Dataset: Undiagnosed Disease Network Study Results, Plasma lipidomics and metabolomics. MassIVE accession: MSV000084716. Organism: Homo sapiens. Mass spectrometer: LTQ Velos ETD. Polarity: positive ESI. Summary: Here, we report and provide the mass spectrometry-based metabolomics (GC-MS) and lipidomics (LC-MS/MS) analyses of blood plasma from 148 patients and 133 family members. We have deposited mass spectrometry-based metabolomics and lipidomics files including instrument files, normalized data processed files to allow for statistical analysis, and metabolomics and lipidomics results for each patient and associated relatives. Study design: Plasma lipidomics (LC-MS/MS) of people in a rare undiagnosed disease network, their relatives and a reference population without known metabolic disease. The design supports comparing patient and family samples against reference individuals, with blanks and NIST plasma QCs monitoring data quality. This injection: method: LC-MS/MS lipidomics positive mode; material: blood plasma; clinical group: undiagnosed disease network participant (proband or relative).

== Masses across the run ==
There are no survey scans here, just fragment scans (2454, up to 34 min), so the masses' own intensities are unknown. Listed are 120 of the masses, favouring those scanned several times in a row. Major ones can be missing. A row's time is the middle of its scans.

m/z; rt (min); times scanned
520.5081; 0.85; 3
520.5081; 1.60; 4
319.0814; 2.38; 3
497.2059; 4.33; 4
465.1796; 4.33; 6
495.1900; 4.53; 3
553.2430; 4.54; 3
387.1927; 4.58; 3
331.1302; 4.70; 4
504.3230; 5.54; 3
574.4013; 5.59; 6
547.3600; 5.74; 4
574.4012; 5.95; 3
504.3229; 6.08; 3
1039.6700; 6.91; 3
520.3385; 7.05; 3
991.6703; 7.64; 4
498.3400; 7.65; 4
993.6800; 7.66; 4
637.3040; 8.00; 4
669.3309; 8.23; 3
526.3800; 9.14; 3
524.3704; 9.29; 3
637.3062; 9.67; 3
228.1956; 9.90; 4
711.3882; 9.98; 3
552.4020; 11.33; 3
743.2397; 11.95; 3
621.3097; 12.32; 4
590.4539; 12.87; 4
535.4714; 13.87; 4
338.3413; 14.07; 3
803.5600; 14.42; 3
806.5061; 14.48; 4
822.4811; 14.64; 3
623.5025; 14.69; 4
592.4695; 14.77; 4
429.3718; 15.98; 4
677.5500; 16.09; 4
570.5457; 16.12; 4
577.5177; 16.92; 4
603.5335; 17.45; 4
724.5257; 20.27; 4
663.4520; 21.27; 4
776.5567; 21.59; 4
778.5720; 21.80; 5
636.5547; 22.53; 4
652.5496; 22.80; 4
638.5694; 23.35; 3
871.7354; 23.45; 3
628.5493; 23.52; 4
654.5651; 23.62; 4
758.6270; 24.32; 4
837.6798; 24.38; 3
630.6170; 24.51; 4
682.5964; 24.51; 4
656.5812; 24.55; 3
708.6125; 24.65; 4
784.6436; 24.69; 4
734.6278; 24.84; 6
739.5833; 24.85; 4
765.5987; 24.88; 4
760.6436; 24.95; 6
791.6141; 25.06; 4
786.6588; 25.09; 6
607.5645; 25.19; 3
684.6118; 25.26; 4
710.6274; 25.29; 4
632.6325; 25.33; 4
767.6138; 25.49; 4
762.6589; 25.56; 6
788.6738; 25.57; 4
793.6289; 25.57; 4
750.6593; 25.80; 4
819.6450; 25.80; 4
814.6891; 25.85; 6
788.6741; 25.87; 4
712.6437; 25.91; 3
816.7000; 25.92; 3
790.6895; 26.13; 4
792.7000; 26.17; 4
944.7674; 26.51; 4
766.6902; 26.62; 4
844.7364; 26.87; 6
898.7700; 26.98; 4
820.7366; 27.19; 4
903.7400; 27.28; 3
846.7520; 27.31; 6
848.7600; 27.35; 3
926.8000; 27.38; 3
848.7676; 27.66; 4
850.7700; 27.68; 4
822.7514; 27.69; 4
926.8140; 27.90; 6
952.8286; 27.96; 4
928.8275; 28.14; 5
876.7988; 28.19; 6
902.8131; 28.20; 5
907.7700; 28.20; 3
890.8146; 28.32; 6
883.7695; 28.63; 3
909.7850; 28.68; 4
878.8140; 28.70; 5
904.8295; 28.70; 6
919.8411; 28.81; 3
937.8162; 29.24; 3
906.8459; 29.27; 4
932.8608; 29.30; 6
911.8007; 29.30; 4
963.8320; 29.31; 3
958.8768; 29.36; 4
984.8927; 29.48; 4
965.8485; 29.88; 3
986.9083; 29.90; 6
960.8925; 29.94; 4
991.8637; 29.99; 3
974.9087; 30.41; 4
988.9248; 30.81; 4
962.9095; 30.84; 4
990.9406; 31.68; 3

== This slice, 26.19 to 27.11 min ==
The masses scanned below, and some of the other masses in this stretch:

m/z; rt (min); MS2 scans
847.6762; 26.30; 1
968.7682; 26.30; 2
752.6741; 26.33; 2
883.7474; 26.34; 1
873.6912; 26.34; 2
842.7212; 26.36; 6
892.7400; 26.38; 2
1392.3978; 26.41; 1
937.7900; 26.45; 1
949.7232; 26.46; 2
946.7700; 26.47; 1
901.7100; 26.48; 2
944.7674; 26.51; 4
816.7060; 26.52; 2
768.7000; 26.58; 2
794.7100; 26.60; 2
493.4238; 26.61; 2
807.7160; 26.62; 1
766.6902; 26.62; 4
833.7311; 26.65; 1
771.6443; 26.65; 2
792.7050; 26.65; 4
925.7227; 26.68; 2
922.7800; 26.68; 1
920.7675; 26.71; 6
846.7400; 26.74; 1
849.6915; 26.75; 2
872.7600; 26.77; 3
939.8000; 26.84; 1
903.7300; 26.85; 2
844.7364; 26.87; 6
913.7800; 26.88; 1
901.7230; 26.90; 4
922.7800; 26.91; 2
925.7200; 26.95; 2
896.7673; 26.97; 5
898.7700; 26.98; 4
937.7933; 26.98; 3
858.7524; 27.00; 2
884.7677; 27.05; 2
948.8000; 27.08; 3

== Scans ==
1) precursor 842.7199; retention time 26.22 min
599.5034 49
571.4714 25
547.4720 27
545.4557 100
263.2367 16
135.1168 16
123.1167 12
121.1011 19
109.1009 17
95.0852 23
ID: Lipid: TG 50:5 (C53H92O6, [M+NH4]+).
Assigned peaks:
95.0852: C7H11+
109.1009: C8H13+
121.1011: C9H13+
123.1167: C9H15+
135.1168: C10H15+
263.2367: C18H31O+
545.4557: C35H61O4+
547.4720: C35H63O4+
571.4714: C37H63O4+
599.5034: C39H67O4+

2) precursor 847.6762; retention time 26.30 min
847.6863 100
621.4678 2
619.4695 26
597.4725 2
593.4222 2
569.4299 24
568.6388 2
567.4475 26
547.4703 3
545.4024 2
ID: Elutes with scan 1, and the two masses fit one molecule, C53H92O6, as [M+NH4]+ there and [M+Na]+ here. So this ion is probably C53H92NaO6+.

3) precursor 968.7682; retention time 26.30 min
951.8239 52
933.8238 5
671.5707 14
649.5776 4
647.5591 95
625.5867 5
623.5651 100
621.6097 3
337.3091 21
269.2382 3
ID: Best ion formula, uncertain: C63H102NO6+. (p = 0.85).
Assigned peaks:
337.3091: C22H41O2+
623.5651: C42H73NO2+•
647.5591: C41H75O5+
649.5776: C41H77O5+

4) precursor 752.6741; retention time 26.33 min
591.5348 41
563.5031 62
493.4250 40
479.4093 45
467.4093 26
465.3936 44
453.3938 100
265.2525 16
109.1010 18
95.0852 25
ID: Lipid: TG 43:1 (C46H86O6, [M+NH4]+).
Assigned peaks:
95.0852: C7H11+
109.1010: C8H13+
265.2525: C18H33O+
453.3938: C28H53O4+
465.3936: C29H53O4+
467.4093: C29H55O4+
479.4093: C30H55O4+
493.4250: C31H57O4+
563.5031: C36H67O4+
591.5348: C38H71O4+

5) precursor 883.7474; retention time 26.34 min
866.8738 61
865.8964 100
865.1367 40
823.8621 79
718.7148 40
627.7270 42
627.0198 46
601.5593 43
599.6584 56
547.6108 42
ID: Best ion formula, uncertain: C55H99N2O6+. This ion alone may not settle the call.

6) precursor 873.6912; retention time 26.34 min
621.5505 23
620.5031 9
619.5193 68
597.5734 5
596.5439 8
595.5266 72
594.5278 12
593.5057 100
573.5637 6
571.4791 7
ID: Likely formula C55H94O6 ([M+Na]+, ion C55H94NaO6+). (p = 0.90) Likely class: Glycerolipids. A better scan would help confirm this.

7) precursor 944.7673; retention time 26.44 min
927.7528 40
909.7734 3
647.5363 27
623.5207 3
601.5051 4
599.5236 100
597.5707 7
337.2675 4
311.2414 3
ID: Likely formula C61H98O6 ([M+NH4]+, ion C61H102NO6+). (p = 0.91). Likely class: Glycerolipids. A better scan would help confirm this.
Assigned peaks:
599.5236: C36H71O6+
647.5363: C44H71O3+

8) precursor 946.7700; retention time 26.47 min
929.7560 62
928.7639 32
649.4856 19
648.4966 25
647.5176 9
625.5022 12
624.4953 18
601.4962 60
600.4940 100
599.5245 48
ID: Best ion formula, uncertain: C61H102NO6+. The selected precursor is its M+2 isotope peak.

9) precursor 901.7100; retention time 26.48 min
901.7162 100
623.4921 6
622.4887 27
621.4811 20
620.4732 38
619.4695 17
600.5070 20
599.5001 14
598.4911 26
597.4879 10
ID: Unknown.

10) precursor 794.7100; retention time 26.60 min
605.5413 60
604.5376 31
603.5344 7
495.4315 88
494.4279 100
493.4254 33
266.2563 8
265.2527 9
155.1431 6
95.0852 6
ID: Best ion formula, uncertain: C49H94NO6+. The selected precursor is its M+2 isotope peak.

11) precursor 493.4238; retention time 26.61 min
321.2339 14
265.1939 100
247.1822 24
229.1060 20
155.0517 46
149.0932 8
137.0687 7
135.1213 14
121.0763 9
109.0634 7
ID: Ion formula C31H57O4+; adduct and structure open. A better scan would help confirm this.

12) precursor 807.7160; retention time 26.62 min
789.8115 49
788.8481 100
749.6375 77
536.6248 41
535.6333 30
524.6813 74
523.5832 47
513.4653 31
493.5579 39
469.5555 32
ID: Best ion formula, uncertain: C49H95N2O6+. This ion alone may not settle the call.

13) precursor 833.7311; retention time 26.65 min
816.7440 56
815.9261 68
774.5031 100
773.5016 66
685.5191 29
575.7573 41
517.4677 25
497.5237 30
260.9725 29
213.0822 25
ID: Best ion formula, uncertain: C51H97N2O6+. This ion alone may not settle the call. Much of the strong signal is not assigned to this ion.

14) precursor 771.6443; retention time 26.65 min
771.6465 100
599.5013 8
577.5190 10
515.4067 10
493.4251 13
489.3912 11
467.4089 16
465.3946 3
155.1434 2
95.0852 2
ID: Likely formula C47H88O6 ([M+Na]+, ion C47H88NaO6+). (p = 0.89). Likely class: Glycerolipids.
Assigned peaks:
95.0852: C7H11+
155.1434: C10H19O+
465.3946: C29H53O4+
493.4251: C31H57O4+
515.4067: C31H56NaO4+
577.5190: C37H69O4+
599.5013: C37H68NaO4+
771.6465: C47H88NaO6+ (precursor)

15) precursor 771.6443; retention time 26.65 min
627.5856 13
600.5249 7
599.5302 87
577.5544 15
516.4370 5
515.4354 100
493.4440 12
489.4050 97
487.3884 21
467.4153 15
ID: Ion formula C47H88NaO6+; adduct and structure open. A better scan would help confirm this.

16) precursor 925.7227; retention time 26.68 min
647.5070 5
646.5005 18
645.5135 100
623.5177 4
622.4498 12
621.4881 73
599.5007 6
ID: Best ion formula, uncertain: C59H98NaO6+. A better scan would help confirm this.

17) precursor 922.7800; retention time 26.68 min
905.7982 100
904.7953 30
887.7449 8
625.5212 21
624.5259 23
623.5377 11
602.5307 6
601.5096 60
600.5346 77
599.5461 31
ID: Ion formula C59H104NO6+; adduct and structure open. A better scan would help confirm this.

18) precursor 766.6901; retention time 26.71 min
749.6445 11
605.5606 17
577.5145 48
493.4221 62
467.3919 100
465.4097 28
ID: Appears at about the same time as scan 14, and the two masses fit one molecule, C47H88O6, as [M+Na]+ there and [M+NH4]+ here. So this ion is probably C47H92NO6+.

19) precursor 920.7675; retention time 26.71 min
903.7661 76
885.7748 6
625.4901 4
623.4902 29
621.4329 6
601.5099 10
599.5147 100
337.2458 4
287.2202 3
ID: Ion formula C59H102NO6+; adduct and structure open.

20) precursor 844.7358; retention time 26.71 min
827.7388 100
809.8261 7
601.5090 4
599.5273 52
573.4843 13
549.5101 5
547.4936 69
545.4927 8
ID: Best ion formula, uncertain: C53H98NO6+. (p = 0.85).
Assigned peaks:
545.4927: C36H65O3+
547.4936: C32H67O6+
573.4843: C37H65O4+
599.5273: C39H69NO3+•
827.7388: C53H97NO5+•

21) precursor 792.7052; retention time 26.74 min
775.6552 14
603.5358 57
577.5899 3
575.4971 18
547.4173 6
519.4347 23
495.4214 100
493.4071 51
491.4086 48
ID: Ion formula C49H94NO6+; adduct and structure open. Much of the strong signal is not assigned to this ion.

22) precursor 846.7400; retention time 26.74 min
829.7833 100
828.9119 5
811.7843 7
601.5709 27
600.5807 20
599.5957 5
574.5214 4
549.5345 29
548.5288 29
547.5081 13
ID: Best ion formula, uncertain: C53H98NO6+. The selected precursor is its M+2 isotope peak.

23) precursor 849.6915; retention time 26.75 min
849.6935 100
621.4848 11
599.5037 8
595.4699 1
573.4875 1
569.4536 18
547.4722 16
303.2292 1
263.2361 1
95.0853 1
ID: Best ion formula, uncertain: C53H94NaO6+.
Assigned peaks:
95.0853: C7H11+
263.2361: C18H31O+
303.2292: C18H32NaO2+
547.4722: C35H63O4+
599.5037: C39H67O4+
621.4848: C39H66NaO4+
849.6935: C53H94NaO6+ (precursor)

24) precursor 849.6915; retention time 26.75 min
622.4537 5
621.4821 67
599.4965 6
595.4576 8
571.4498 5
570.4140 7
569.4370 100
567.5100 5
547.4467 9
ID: Ion formula C53H94NaO6+; adduct and structure open. A better scan would help confirm this.

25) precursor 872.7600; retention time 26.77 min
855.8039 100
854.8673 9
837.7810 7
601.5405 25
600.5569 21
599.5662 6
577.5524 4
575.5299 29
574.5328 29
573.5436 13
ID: Best ion formula, uncertain: C55H100NO6+. The selected precursor is its M+2 isotope peak.

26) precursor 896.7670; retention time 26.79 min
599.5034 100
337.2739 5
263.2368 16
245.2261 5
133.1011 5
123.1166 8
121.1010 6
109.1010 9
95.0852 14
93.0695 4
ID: Lipid: TG 54:6 (C57H98O6, [M+NH4]+). Only the total of carbons and double bonds is known.
Assigned peaks:
93.0695: C7H9+
95.0852: C7H11+
109.1010: C8H13+
121.1010: C9H13+
123.1166: C9H15+
133.1011: C10H13+
245.2261: C18H29+
263.2368: C18H31O+
337.2739: C21H37O3+
599.5034: C39H67O4+

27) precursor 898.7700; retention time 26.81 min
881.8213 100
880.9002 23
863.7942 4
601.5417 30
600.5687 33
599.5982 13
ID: Best ion formula, uncertain: C57H102NO6+. The selected precursor is its M+2 isotope peak.

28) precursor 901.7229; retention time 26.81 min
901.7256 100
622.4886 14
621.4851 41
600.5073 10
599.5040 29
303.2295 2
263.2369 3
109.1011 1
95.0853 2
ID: Appears at about the same time as scan 26, and together they fit one molecule, C57H98O6, as [M+NH4]+ there and [M+Na]+ here. The ion is then C57H98NaO6+.
Assigned peaks:
95.0853: C7H11+
263.2369: C18H31O+
303.2295: C18H32NaO2+
599.5040: C39H67O4+
901.7256: C57H98NaO6+ (precursor)

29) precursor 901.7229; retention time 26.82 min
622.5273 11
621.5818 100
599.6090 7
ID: Comes out with scan 26, and the two masses fit one molecule, C57H98O6, as [M+NH4]+ there and [M+Na]+ here. That would make the ion C57H98NaO6+.
Assigned peaks:
621.5818: C40H77O4+
622.5273: C40H71NaO3+•

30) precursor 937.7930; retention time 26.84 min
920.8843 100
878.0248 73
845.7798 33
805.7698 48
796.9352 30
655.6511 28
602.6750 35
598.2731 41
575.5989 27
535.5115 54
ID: Best ion formula, uncertain: C59H105N2O6+. This ion alone may not settle the call.

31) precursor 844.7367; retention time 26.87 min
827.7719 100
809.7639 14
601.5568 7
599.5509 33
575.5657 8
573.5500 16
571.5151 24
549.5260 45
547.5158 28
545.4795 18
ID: Ion formula C53H98NO6+; adduct and structure open. A better scan would help confirm this.

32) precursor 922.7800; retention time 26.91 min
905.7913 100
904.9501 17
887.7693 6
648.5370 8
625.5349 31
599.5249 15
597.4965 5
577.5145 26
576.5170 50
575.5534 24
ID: Ion formula C59H104NO6+; adduct and structure open. A better scan would help confirm this.

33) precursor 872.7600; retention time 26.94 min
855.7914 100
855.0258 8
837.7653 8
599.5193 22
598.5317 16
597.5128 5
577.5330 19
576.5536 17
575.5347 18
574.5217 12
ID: Best ion formula, uncertain: C55H100NO6+. The selected precursor is its M+2 isotope peak.

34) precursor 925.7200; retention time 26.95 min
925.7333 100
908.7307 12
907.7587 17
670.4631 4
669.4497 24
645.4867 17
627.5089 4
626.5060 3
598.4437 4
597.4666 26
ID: Best ion formula, uncertain: C61H97O6+.
Assigned peaks:
597.4666: C42H61O2+
626.5060: C44H66O2+•
645.4867: C43H65O4+
669.4497: C44H61O5+
925.7333: C61H97O6+ (precursor)

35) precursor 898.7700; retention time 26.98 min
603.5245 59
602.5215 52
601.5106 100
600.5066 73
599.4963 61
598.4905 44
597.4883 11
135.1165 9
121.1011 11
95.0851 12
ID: Ion formula C57H102NO6+; adduct and structure open. The selected precursor is its M+2 isotope peak.

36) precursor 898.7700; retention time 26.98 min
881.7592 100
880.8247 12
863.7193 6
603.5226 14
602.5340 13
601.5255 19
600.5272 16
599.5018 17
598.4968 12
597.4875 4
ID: Best ion formula, uncertain: C57H102NO6+. The selected precursor is its M+2 isotope peak.

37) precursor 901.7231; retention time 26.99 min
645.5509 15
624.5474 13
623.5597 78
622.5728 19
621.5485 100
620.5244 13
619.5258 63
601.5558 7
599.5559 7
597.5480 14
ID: Comes out with scan 26, and together they fit one molecule, C57H98O6, as [M+NH4]+ there and [M+Na]+ here. That would make the ion C57H98NaO6+.

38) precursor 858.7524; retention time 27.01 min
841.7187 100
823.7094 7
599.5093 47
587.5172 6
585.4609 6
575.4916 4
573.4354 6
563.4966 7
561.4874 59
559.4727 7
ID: Ion formula C54H100NO6+; adduct and structure open. (p = 1.00). Likely class: Glycerolipids.
Assigned peaks:
559.4727: C36H63O4+
561.4874: C36H65O4+

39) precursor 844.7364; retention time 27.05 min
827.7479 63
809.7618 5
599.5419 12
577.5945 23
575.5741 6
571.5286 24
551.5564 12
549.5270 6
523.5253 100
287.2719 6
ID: Likely formula C53H94O6 ([M+NH4]+, ion C53H98NO6+). (p = 0.92). Likely class: Glycerolipids. A better scan would help confirm this.
Assigned peaks:
287.2719: C21H35+
523.5253: C38H67+
551.5564: C40H71+
571.5286: C35H71O5+
575.5741: C39H75O2+
599.5419: C40H71O3+

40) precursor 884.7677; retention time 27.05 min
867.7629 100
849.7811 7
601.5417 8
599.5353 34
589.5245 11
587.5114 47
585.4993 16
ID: Best ion formula, uncertain: C56H102NO6+. (p = 0.70).
Assigned peaks:
867.7629: C56H101NO5+•

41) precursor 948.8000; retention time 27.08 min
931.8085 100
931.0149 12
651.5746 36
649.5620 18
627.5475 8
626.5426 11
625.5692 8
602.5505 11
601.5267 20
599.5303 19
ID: Ion formula C61H106NO6+; adduct and structure open.

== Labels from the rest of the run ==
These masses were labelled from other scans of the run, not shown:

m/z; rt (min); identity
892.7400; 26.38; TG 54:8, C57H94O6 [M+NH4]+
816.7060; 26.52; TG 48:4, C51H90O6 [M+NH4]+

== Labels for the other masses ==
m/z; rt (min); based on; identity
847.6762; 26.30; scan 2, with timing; probably [M+Na]+ of the molecule that gives 842.7212 (TG 50:5)
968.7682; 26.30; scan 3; tentatively C63H102NO6+
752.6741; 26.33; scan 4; TG 43:1, C46H86O6 [M+NH4]+
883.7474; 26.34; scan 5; tentatively C55H99N2O6+
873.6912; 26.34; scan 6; probably C55H94O6 [M+Na]+
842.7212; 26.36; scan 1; TG 50:5, C53H92O6 [M+NH4]+
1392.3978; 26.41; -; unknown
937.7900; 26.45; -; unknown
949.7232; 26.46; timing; probably [M+Na]+ of the molecule that gives 944.7674 (C61H98O6)
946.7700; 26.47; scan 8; perhaps an isotope peak of C61H102NO6+
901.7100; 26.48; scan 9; unknown
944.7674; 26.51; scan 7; probably C61H98O6 [M+NH4]+
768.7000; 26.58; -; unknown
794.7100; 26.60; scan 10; perhaps an isotope peak of C49H94NO6+
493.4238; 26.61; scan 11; probably C31H57O4+
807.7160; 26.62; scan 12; tentatively C49H95N2O6+
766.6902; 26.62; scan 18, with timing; probably [M+NH4]+ of the molecule that gives 771.6443 (C47H88O6)
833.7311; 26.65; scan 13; tentatively C51H97N2O6+ (the spectrum may be mixed)
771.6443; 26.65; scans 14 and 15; probably C47H88O6 [M+Na]+
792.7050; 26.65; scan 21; probably C49H94NO6+ (the spectrum may be mixed)
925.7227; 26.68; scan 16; tentatively C59H98NaO6+
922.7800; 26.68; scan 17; probably C59H104NO6+
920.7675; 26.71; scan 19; probably C59H102NO6+
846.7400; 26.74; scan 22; perhaps an isotope peak of C53H98NO6+
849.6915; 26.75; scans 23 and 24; tentatively C53H94NaO6+
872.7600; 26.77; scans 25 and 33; perhaps an isotope peak of C55H100NO6+
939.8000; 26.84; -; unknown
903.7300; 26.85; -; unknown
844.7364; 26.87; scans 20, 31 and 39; probably C53H94O6 [M+NH4]+
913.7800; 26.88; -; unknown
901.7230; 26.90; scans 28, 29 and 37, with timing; probably [M+Na]+ of the molecule that gives 896.7673 (TG 54:6)
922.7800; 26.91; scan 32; probably C59H104NO6+
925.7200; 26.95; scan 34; tentatively C61H97O6+
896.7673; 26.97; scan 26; TG 54:6, C57H98O6 [M+NH4]+
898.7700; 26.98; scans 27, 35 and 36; perhaps an isotope peak of C57H102NO6+
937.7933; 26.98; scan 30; tentatively C59H105N2O6+
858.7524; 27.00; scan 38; C54H100NO6+
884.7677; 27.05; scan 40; tentatively C56H102NO6+
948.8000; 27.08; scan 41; probably C61H106NO6+

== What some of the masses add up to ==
- At 26.36 min, 2 masses probably come from one molecule, TG 50:5 (C53H92O6): 842.7212 [M+NH4]+ and 847.6762 [M+Na]+.
- At 26.51 min, 2 masses probably come from one molecule, C61H98O6: 944.7674 [M+NH4]+ and 949.7232 [M+Na]+.
- At 26.65 min, 2 masses probably come from one molecule, C47H88O6: 771.6443 [M+Na]+ and 766.6902 [M+NH4]+.
- At 26.97 min, 2 masses probably come from one molecule, TG 54:6 (C57H98O6): 896.7673 [M+NH4]+ and 901.7230 [M+Na]+.